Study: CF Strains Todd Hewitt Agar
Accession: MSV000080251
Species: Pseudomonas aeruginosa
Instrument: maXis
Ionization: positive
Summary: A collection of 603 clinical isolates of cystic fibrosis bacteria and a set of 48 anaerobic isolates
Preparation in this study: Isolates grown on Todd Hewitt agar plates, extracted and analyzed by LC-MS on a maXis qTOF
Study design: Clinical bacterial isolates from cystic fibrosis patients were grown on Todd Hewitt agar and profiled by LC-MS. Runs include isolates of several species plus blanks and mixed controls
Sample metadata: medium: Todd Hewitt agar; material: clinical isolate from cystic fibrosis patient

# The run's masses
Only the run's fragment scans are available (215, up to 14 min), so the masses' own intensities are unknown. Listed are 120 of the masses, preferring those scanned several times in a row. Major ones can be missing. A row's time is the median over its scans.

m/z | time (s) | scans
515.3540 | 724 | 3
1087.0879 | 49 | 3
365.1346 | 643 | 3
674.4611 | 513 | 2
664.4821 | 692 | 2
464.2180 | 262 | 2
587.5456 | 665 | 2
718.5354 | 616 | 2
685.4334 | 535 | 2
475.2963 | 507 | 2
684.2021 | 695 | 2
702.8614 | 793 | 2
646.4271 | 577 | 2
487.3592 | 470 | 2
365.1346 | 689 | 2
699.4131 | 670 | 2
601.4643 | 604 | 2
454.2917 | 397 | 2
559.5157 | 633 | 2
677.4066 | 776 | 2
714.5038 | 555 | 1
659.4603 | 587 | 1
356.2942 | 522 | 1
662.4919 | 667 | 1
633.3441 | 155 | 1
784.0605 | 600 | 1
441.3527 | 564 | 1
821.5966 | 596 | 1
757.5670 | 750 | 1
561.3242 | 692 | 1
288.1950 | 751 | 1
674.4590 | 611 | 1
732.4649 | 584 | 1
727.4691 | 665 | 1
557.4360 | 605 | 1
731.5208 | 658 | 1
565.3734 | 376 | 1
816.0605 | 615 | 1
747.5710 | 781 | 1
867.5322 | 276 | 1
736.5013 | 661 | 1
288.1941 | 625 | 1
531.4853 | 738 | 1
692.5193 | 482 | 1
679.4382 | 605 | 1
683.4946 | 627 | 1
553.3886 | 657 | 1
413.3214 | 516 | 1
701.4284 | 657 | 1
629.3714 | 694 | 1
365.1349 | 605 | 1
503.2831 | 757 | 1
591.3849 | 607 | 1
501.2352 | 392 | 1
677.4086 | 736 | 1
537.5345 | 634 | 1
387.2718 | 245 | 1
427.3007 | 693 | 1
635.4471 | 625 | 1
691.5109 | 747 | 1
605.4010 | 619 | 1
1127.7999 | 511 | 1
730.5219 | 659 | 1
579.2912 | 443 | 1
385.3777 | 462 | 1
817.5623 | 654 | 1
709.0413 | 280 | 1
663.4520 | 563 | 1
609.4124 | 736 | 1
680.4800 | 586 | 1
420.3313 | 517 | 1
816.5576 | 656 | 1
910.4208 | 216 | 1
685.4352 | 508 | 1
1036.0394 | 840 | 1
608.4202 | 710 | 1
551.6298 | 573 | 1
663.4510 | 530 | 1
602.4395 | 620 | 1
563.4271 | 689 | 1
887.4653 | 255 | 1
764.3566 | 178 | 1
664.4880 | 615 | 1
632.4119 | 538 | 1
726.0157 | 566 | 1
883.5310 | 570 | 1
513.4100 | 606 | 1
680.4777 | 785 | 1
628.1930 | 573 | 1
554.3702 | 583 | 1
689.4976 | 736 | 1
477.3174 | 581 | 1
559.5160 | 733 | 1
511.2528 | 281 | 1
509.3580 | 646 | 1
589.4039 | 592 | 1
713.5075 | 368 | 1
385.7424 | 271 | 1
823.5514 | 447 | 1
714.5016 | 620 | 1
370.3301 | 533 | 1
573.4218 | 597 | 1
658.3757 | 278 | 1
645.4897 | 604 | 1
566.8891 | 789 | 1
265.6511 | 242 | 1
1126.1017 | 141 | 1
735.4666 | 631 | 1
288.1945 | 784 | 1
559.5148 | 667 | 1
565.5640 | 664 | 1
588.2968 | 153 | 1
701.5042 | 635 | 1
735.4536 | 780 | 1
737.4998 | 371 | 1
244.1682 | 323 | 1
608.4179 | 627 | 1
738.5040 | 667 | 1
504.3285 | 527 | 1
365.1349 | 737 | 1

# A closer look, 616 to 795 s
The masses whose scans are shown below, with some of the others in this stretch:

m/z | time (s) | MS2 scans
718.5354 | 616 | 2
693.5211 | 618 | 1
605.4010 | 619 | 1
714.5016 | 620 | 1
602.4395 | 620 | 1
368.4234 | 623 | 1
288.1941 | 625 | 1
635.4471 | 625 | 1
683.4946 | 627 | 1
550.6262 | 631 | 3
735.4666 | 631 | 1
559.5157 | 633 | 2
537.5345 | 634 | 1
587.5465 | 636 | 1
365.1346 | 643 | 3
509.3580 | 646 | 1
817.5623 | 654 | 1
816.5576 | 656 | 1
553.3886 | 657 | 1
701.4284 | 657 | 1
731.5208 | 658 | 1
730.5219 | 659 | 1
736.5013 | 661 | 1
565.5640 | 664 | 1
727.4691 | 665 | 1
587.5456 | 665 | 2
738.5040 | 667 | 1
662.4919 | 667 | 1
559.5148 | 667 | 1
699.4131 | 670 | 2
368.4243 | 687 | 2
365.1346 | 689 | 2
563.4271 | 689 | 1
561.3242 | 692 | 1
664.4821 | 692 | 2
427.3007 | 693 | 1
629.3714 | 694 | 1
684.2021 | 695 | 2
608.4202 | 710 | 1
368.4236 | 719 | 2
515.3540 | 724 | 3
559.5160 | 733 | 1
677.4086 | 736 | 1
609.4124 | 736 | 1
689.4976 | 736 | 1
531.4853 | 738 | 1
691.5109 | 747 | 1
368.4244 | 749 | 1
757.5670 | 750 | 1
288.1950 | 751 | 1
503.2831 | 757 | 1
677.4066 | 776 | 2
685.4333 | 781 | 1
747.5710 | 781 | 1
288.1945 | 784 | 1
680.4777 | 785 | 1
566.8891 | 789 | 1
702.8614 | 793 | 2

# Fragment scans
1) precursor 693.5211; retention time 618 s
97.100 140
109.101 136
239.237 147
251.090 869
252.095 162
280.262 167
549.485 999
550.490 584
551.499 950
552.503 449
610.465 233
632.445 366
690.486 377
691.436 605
Small ions: 109.101 C8H13+, 97.100 C7H13+. No confident formula. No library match.

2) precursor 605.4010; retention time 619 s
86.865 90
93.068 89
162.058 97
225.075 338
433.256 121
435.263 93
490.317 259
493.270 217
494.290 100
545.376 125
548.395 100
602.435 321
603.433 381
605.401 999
Losses from the precursor: C2H4O2 to 545.376. No confident formula. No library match.

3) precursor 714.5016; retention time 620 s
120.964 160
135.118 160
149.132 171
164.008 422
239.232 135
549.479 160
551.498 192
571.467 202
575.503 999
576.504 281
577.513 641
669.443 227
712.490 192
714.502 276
Losses from the precursor: C2H7N to 669.443. Small ions: 149.132 C11H17+. No confident formula. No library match.

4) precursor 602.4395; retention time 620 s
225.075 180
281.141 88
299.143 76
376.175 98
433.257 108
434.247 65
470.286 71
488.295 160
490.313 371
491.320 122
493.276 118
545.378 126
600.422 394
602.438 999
Candidate ion formulas, none certain: C36H60NO6+ 0.39. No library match.

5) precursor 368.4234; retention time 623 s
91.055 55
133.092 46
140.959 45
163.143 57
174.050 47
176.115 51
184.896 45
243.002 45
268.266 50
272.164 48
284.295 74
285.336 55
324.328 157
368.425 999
Best ion formula, uncertain: C25H54N+. This scan alone may not settle the call.

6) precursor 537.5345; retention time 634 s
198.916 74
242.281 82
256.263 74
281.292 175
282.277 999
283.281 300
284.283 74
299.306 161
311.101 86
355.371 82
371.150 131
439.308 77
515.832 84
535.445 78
Best ion formula, uncertain: C34H69N2O2+.
Peaks: 256.263: C16H34NO+; 281.292: C18H37N2+; 282.277: C18H36NO+; 299.306: C18H39N2O+
Ranked candidates for C34H68N2O2 [M+H]+: 0.20 N-[2-(hexadecanoylamino)ethyl]hexadecanamide, CCCCCCCCCCCCCCCC(=O)NCCNC(=O)CCCCCCCCCCCCCCC; 0.03 2-hexyl-N-[2-(2-hexyldecanoylamino)ethyl]decanamide, CCCCCCCCC(CCCCCC)C(=O)NCCNC(=O)C(CCCCCC)CCCCCCCC; 0.77 none of these

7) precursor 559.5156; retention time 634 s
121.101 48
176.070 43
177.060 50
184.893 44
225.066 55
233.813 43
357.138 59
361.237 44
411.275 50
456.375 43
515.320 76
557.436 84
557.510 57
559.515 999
Best ion formula, uncertain: C34H68N2NaO2+. This ion alone may not settle the call.

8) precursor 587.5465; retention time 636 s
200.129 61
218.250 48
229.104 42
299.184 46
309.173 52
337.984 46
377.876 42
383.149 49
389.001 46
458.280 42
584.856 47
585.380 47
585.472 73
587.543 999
Best ion formula, uncertain: C36H72N2NaO2+. This ion alone may not settle the call.

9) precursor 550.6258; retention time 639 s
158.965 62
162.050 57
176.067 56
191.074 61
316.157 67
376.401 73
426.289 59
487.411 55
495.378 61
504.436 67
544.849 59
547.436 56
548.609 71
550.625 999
Best ion formula, uncertain: C38H80N+. This scan alone may not settle the call.

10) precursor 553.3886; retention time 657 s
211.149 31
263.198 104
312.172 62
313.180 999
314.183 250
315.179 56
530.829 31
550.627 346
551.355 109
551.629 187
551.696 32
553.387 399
Best ion formula, uncertain: C30H58NaO5S+.
Ranked candidates for C30H58O5S [M+Na]+: 0.37 Didodecyl 3,3'-sulphinylbispropionate, CCCCCCCCCCCCOC(=O)CC[S+]([O-])CCC(=O)OCCCCCCCCCCCC; 0.63 none of these

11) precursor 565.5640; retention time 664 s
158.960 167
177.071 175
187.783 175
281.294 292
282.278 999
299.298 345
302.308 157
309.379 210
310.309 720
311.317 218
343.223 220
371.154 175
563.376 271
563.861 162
Best ion formula, uncertain: C36H73N2O2+. This spectrum alone may not be enough to confirm it. Much of the strong signal is not assigned to this ion.

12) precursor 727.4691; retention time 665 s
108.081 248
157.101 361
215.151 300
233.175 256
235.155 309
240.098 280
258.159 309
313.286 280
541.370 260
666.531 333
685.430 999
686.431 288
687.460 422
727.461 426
Small ions: 157.101 C12H13+, 108.081 C7H10N+. No confident formula. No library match.

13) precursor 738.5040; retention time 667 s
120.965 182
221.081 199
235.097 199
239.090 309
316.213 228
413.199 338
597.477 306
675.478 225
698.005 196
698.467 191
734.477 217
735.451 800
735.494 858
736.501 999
Best ion formula, uncertain: C39H74NNaO8P+. This scan alone may not settle the call.

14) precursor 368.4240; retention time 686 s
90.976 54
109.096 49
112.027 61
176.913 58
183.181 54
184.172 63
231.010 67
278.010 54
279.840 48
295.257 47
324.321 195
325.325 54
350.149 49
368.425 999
Best ion formula, uncertain: C25H54N+. This scan alone may not settle the call.

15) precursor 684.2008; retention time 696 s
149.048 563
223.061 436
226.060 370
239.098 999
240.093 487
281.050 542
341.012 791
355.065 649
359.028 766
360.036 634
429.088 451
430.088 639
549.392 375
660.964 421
Reads as siloxane background ion. This scan alone may not settle the call.

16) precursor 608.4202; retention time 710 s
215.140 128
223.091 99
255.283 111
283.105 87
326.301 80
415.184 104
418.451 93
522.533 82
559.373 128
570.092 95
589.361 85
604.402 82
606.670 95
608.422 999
Best ion formula, uncertain: C36H60NNaO3P+. This ion alone may not settle the call.

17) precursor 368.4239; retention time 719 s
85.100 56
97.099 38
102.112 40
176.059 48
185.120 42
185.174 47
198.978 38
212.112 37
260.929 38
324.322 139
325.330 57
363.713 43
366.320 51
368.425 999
Best ion formula, uncertain: C25H54N+. This scan alone may not settle the call.

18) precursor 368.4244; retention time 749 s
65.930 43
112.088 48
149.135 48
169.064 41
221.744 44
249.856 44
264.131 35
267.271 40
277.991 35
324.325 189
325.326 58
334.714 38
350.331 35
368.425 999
Best ion formula, uncertain: C25H54N+. This scan alone may not settle the call.

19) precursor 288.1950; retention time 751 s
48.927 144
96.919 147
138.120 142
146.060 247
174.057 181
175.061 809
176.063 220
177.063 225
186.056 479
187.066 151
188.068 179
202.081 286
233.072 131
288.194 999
Composition C18H26NO2+; not identified further.

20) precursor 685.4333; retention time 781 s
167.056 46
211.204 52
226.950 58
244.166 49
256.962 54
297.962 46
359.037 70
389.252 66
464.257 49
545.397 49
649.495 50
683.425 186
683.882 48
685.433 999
Best ion formula, uncertain: C42H63NaO4P+. This ion alone may not settle the call.

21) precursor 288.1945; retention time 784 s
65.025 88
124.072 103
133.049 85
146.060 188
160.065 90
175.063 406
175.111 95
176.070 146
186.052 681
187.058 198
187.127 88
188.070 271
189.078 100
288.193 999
Best ion formula, uncertain: C18H26NO2+.

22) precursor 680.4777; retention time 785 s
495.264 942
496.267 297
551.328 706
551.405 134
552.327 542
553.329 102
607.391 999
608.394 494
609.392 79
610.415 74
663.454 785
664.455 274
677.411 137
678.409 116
[M+NH4]+ of C42H63O4P; probably Tris(2,4-di-tert-butylphenyl)phosphate, CC(C)(C)c1ccc(OP(=O)(Oc2ccc(C(C)(C)C)cc2C(C)(C)C)Oc2ccc(C(C)(C)C)cc2C(C)(C)C)c(C(C)(C)C)c1 or a near isomer. Class: Organic phosphoric acids and derivatives.
Peaks: 495.264: C30H40O4P+; 551.328: C34H48O4P+; 607.391: C38H56O4P+ loss of C4H11N; 663.454: C42H64O4P+ loss of NH3
Ranked candidates for C42H63O4P [M+NH4]+: 0.41 Tris(2,4-di-tert-butylphenyl)phosphate, CC(C)(C)c1ccc(OP(=O)(Oc2ccc(C(C)(C)C)cc2C(C)(C)C)Oc2ccc(C(C)(C)C)cc2C(C)(C)C)c(C(C)(C)C)c1; 0.59 none of these

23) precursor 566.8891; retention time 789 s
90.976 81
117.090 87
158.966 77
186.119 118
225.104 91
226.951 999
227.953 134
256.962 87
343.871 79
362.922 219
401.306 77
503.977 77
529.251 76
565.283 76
Reads as salt cluster ion. This scan alone may not settle the call.

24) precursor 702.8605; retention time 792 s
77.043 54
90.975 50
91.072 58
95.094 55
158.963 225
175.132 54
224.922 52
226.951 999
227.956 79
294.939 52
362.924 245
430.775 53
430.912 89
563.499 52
Reads as salt cluster ion. This scan alone may not settle the call.

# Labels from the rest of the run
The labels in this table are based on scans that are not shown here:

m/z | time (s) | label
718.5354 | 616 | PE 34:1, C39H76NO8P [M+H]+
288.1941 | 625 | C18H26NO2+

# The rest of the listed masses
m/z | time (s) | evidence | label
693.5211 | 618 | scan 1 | no label
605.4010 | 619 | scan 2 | no label
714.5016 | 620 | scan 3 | no label
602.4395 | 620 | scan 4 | no label
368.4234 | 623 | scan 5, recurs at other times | tentatively C25H54N+ (perhaps background, or a peak's tail)
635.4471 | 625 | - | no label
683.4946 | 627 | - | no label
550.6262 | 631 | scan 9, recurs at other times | tentatively C38H80N+ (perhaps background, or a peak's tail)
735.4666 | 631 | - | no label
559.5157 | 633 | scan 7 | tentatively C34H68N2NaO2+
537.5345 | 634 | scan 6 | tentatively C34H69N2O2+
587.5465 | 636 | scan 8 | tentatively C36H72N2NaO2+
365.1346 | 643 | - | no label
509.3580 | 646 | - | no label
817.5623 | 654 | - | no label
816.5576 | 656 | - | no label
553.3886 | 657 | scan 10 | tentatively C30H58NaO5S+
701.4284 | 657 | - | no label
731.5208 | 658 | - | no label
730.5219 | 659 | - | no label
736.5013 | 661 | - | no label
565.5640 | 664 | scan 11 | tentatively C36H73N2O2+ (the spectrum may be mixed)
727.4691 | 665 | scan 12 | no label
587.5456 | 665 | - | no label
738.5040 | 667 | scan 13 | tentatively C39H74NNaO8P+
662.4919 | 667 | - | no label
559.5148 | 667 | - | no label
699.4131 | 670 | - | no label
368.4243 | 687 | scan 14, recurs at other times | tentatively C25H54N+ (perhaps background, or a peak's tail)
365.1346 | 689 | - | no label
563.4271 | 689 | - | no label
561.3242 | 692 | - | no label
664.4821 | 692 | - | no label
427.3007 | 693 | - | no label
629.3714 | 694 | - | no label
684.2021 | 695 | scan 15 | probably a siloxane background ion
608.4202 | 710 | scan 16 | tentatively C36H60NNaO3P+
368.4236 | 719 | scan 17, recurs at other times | tentatively C25H54N+ (perhaps background, or a peak's tail)
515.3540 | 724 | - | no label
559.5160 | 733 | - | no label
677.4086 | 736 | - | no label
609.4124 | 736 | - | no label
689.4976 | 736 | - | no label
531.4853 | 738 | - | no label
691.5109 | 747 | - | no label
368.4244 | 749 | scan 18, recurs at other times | tentatively C25H54N+ (perhaps background, or a peak's tail)
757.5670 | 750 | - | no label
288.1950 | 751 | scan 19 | probably C18H26NO2+
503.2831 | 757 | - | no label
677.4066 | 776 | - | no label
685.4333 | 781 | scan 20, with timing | probably [M+Na]+ of the molecule that gives 680.4777 (likely Tris(2,4-di-tert-butylphenyl)phosphate or an isomer), usually a lab contaminant
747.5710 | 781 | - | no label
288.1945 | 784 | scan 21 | tentatively C18H26NO2+
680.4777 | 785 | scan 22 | likely Tris(2,4-di-tert-butylphenyl)phosphate or an isomer, C42H63O4P [M+NH4]+, usually a lab contaminant
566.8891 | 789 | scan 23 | probably a salt cluster ion
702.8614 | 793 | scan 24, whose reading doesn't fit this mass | no label

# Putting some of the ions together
- At 785 s, 2 masses probably come from one molecule, likely Tris(2,4-di-tert-butylphenyl)phosphate or an isomer (C42H63O4P), usually a lab contaminant: 680.4777 [M+NH4]+ and 685.4333 [M+Na]+.